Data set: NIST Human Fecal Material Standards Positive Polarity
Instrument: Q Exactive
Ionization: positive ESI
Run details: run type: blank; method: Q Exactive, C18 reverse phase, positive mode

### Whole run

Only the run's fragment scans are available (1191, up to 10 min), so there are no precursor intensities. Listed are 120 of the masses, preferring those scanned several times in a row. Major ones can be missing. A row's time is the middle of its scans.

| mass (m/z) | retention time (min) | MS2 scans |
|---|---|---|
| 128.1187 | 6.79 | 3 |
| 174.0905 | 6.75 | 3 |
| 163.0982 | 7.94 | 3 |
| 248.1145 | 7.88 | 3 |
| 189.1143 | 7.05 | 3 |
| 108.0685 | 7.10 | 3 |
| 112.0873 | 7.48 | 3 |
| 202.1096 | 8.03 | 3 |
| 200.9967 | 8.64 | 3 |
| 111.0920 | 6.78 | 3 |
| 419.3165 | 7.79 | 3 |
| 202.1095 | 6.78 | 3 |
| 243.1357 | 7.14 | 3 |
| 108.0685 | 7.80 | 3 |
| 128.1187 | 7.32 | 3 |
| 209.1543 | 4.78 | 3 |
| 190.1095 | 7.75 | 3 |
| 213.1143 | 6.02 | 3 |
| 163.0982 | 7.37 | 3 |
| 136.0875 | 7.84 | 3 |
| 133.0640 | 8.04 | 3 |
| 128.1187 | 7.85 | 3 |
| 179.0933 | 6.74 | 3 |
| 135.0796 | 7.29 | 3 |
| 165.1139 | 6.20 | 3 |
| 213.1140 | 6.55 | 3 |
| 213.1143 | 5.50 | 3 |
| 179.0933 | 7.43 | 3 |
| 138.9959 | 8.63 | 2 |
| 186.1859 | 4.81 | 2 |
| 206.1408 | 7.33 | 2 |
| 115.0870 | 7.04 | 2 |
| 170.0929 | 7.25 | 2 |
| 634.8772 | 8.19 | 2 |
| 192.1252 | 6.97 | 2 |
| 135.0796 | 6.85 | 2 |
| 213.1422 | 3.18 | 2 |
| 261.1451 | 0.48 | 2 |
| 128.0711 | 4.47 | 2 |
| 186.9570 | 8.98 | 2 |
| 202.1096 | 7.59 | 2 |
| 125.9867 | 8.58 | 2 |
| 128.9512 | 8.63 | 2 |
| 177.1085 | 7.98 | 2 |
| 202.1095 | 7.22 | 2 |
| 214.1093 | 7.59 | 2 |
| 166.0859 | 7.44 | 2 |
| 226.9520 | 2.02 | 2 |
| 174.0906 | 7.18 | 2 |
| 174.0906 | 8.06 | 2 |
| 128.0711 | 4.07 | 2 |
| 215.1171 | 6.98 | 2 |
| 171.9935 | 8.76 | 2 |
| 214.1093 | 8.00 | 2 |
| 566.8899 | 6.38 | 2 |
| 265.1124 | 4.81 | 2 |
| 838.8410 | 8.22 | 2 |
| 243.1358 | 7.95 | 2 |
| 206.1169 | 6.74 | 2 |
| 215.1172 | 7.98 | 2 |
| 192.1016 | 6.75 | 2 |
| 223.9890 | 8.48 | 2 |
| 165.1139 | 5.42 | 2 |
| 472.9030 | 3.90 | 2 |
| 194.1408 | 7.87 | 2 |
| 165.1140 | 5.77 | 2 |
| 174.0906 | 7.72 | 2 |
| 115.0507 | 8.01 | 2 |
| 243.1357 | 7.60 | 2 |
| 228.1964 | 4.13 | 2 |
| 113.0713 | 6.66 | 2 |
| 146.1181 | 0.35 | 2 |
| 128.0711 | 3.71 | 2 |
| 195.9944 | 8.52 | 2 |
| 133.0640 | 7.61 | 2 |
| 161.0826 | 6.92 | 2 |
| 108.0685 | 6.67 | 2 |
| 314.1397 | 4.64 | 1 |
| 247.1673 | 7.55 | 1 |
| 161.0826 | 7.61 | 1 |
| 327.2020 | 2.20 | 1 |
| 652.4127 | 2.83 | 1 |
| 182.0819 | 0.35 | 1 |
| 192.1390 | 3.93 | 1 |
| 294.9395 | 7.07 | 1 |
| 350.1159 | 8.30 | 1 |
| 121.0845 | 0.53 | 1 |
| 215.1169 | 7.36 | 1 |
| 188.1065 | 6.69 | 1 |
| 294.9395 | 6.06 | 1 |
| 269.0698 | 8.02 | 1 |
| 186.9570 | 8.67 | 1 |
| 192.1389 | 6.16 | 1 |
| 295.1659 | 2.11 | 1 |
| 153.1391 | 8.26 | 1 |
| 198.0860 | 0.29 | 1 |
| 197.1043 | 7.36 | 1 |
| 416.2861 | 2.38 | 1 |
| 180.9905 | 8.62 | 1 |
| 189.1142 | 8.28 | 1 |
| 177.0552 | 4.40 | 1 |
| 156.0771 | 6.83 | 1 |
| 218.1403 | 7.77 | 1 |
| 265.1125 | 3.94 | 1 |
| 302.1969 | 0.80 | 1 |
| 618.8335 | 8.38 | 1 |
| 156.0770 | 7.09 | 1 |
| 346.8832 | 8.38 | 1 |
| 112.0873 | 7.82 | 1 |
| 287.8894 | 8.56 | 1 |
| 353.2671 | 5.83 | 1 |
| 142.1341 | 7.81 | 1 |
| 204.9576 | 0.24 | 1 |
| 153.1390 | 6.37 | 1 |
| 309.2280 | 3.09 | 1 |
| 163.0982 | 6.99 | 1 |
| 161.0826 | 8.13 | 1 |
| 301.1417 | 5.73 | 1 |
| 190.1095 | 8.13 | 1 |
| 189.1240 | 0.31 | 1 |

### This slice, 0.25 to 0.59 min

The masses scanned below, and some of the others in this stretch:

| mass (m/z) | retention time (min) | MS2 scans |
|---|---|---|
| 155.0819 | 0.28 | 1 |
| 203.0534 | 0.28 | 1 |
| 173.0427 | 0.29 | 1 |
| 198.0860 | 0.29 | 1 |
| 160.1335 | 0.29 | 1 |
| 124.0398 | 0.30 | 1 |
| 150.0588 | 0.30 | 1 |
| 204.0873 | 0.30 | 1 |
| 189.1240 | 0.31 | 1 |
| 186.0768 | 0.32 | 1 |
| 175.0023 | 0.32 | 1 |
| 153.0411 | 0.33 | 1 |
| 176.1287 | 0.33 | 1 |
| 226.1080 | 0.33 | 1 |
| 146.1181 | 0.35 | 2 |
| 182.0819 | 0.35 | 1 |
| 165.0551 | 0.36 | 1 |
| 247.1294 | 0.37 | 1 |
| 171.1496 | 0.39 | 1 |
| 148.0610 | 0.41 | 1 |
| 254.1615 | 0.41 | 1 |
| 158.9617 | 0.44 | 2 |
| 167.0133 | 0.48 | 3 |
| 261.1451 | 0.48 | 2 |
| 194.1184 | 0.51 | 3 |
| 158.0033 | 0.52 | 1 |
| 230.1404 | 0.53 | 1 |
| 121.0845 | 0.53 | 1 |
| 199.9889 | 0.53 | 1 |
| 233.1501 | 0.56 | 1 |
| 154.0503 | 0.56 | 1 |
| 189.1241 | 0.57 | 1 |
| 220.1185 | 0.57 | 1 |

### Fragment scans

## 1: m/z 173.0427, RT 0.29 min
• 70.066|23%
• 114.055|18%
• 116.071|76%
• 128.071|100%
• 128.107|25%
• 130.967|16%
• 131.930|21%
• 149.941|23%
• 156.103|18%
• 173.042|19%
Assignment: Unknown.

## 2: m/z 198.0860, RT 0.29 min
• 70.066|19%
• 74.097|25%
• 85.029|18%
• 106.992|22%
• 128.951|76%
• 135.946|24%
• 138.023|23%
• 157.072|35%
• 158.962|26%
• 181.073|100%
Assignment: Tentative composition C6H13N3NaO3+. This ion alone may not settle the call. Some main peaks are unassigned, so the spectrum may be mixed.

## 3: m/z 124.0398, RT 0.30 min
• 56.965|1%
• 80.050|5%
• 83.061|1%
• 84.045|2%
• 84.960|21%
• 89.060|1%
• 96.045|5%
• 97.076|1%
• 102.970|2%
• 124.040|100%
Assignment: [M+H]+ of C6H5NO2, probably nicotinic acid, O=C(O)c1cccnc1.

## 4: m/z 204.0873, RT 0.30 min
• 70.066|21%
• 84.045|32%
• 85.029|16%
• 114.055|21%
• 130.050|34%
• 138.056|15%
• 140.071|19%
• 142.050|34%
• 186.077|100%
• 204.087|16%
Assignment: Likely formula C8H13NO5 ([M+H]+, ion C8H14NO5+). Class: Carboxylic acids and derivatives.

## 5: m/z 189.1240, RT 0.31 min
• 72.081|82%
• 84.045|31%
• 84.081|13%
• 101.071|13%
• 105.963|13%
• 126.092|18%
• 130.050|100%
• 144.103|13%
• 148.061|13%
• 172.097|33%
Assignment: Likely formula C8H16N2O3 ([M+H]+, ion C8H17N2O3+).

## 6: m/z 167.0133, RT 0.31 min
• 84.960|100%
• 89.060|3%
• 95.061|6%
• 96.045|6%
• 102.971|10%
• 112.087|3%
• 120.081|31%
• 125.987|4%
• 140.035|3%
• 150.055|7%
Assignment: Likely calcium adduct ion: CaC5H7N2O2+.

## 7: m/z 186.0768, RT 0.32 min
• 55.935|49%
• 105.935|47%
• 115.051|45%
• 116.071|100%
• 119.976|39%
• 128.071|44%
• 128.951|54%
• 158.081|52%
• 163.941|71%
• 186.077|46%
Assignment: Tentative composition C8H12NO4+. Some main peaks are unassigned, so the spectrum may be mixed.

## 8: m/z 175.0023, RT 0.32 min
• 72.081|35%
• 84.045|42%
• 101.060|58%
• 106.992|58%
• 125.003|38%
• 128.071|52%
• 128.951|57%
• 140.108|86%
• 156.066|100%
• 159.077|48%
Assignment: Unknown.

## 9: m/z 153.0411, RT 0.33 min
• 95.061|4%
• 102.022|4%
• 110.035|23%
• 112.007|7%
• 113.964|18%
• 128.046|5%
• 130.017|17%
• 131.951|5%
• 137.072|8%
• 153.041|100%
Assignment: Likely formula C5H4N4O2 ([M+H]+, ion C5H5N4O2+).

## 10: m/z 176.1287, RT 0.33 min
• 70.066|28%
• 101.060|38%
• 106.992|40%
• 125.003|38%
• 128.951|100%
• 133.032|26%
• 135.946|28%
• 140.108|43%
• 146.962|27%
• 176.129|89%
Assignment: Likely formula C8H17NO3 ([M+H]+, ion C8H18NO3+). Some main peaks are unassigned, so the spectrum may be mixed.

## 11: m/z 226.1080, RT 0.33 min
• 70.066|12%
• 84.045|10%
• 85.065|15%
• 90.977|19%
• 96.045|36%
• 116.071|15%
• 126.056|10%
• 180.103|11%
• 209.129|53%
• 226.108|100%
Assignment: Likely formula C11H15NO4 ([M+H]+, ion C11H16NO4+).

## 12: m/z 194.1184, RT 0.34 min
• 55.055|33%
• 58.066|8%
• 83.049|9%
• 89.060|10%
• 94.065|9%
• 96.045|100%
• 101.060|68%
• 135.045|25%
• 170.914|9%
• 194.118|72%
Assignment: Likely formula C11H15NO2 ([M+H]+, ion C11H16NO2+). A better scan would help confirm this.

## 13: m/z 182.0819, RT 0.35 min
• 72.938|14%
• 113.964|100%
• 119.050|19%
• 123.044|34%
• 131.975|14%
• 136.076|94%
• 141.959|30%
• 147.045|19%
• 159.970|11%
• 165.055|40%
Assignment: Composition C9H12NO3+; not identified further. Class: Carboxylic acids and derivatives.

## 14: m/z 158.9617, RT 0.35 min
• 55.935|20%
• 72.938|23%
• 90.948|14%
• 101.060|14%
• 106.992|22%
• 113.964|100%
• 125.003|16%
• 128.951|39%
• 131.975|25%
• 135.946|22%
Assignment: Reads as salt cluster ion.

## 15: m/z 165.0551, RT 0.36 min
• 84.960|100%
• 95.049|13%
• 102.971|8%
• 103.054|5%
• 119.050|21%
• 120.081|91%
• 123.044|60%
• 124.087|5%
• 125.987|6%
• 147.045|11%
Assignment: Neutral losses: H2O to 147.045, C2H2O to 123.044, CH2O2 to 119.050. Low-mass fragments fit 123.044 C7H7O2+, 103.054 C8H7+, 95.049 C6H7O+.

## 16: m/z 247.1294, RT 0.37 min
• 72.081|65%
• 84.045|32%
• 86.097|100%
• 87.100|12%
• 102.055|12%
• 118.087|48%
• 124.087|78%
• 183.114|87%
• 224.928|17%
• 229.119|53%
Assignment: [M+H]+ of C10H18N2O5; a weak lead is H-glu-val-oh, CC(C)C(NC(=O)C(N)CCC(=O)O)C(=O)O or something close to it. Class: Carboxylic acids and derivatives.

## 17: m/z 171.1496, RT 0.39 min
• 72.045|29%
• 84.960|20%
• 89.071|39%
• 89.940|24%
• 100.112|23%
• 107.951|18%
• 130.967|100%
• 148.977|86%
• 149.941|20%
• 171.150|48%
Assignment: Likely formula C9H18N2O ([M+H]+, ion C9H19N2O+). Some main peaks are unassigned, so the spectrum may be mixed.

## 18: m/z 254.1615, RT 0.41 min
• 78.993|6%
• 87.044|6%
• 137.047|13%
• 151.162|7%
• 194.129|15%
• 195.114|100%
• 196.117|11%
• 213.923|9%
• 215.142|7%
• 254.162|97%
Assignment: [M+H]+ of C11H19N5O2; a weak lead is Verpacamide A, NC(N)=NCCCC1NC(=O)C2CCCN2C1=O or something close to it.

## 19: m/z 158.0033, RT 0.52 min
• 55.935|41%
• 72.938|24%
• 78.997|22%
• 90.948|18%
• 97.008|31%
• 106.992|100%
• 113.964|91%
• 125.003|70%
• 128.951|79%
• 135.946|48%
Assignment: Reads as inorganic or metal-containing ion. A better scan would help confirm this.

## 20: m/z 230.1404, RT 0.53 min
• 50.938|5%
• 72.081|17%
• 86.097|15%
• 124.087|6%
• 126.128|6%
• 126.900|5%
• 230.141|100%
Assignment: Likely formula C12H15N5 ([M+H]+, ion C12H16N5+).
Candidates for C12H15N5 [M+H]+, with the chance of each:
  Cc1cc(C)nc(Nc2nc(C)cc(C)n2)n1 (0.33)
  Cc1cc(Nc2cc(C)nc(C)n2)nc(C)n1 (0.10)
  Cc1cc(Nc2nc(C)cc(C)n2)nc(C)n1 (in silico) (0.05)
  Cc1cc(C)nc(Cc2nc(C)nc(C)n2)n1 (0.03)
  other (0.49)

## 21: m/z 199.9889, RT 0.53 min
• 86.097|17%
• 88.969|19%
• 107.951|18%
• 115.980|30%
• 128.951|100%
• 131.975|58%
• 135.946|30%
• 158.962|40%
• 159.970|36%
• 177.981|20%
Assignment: Reads as inorganic or metal-containing ion.

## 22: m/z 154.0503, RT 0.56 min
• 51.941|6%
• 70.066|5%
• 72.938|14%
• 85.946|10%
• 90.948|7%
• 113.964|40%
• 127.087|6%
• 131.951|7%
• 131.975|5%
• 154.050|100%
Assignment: Tentative composition C7H8NO3+. May be an in-source fragment.

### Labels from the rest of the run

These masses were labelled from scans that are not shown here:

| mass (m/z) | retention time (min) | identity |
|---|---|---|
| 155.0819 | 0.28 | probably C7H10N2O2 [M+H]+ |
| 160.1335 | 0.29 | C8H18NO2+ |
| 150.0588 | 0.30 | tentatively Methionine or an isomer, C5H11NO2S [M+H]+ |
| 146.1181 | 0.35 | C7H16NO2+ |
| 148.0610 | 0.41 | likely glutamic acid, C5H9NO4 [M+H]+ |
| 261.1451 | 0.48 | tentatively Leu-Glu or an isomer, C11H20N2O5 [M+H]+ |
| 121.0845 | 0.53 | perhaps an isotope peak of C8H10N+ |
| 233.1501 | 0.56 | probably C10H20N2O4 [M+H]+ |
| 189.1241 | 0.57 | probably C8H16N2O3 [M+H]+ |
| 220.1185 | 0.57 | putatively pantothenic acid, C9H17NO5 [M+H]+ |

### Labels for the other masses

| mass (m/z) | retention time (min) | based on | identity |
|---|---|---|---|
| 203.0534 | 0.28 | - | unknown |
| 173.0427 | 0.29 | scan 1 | unknown |
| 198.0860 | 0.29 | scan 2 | tentatively C6H13N3NaO3+ (the spectrum may be mixed) |
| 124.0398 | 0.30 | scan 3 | likely nicotinic acid, C6H5NO2 [M+H]+ |
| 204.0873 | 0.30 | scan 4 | probably C8H13NO5 [M+H]+ |
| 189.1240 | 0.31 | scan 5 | probably C8H16N2O3 [M+H]+ |
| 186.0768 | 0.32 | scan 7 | tentatively C8H12NO4+ (the spectrum may be mixed) |
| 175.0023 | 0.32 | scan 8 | unknown |
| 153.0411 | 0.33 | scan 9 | probably C5H4N4O2 [M+H]+ |
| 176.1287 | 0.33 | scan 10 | probably C8H17NO3 [M+H]+ (the spectrum may be mixed) |
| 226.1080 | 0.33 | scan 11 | probably C11H15NO4 [M+H]+ |
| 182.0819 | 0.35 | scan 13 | C9H12NO3+ |
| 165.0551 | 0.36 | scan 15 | unknown |
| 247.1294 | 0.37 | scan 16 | tentatively H-glu-val-oh or an isomer, C10H18N2O5 [M+H]+ |
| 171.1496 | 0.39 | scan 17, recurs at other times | probably C9H18N2O [M+H]+ (the spectrum may be mixed) (perhaps background, or a peak's tail) |
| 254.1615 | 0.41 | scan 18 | tentatively Verpacamide A or an isomer, C11H19N5O2 [M+H]+ |
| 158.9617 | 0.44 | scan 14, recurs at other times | probably a salt cluster ion (perhaps background, or a peak's tail) |
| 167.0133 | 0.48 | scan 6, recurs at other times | probably a calcium adduct ion (perhaps background, or a peak's tail) |
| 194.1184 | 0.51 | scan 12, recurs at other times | probably C11H15NO2 [M+H]+ (perhaps background, or a peak's tail) |
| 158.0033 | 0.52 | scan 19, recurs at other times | probably an inorganic or metal-containing ion (perhaps background, or a peak's tail) |
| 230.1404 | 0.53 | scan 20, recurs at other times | probably C12H15N5 [M+H]+ (perhaps background, or a peak's tail) |
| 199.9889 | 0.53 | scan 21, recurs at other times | probably an inorganic or metal-containing ion (perhaps background, or a peak's tail) |
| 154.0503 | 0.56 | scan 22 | tentatively C7H8NO3+ |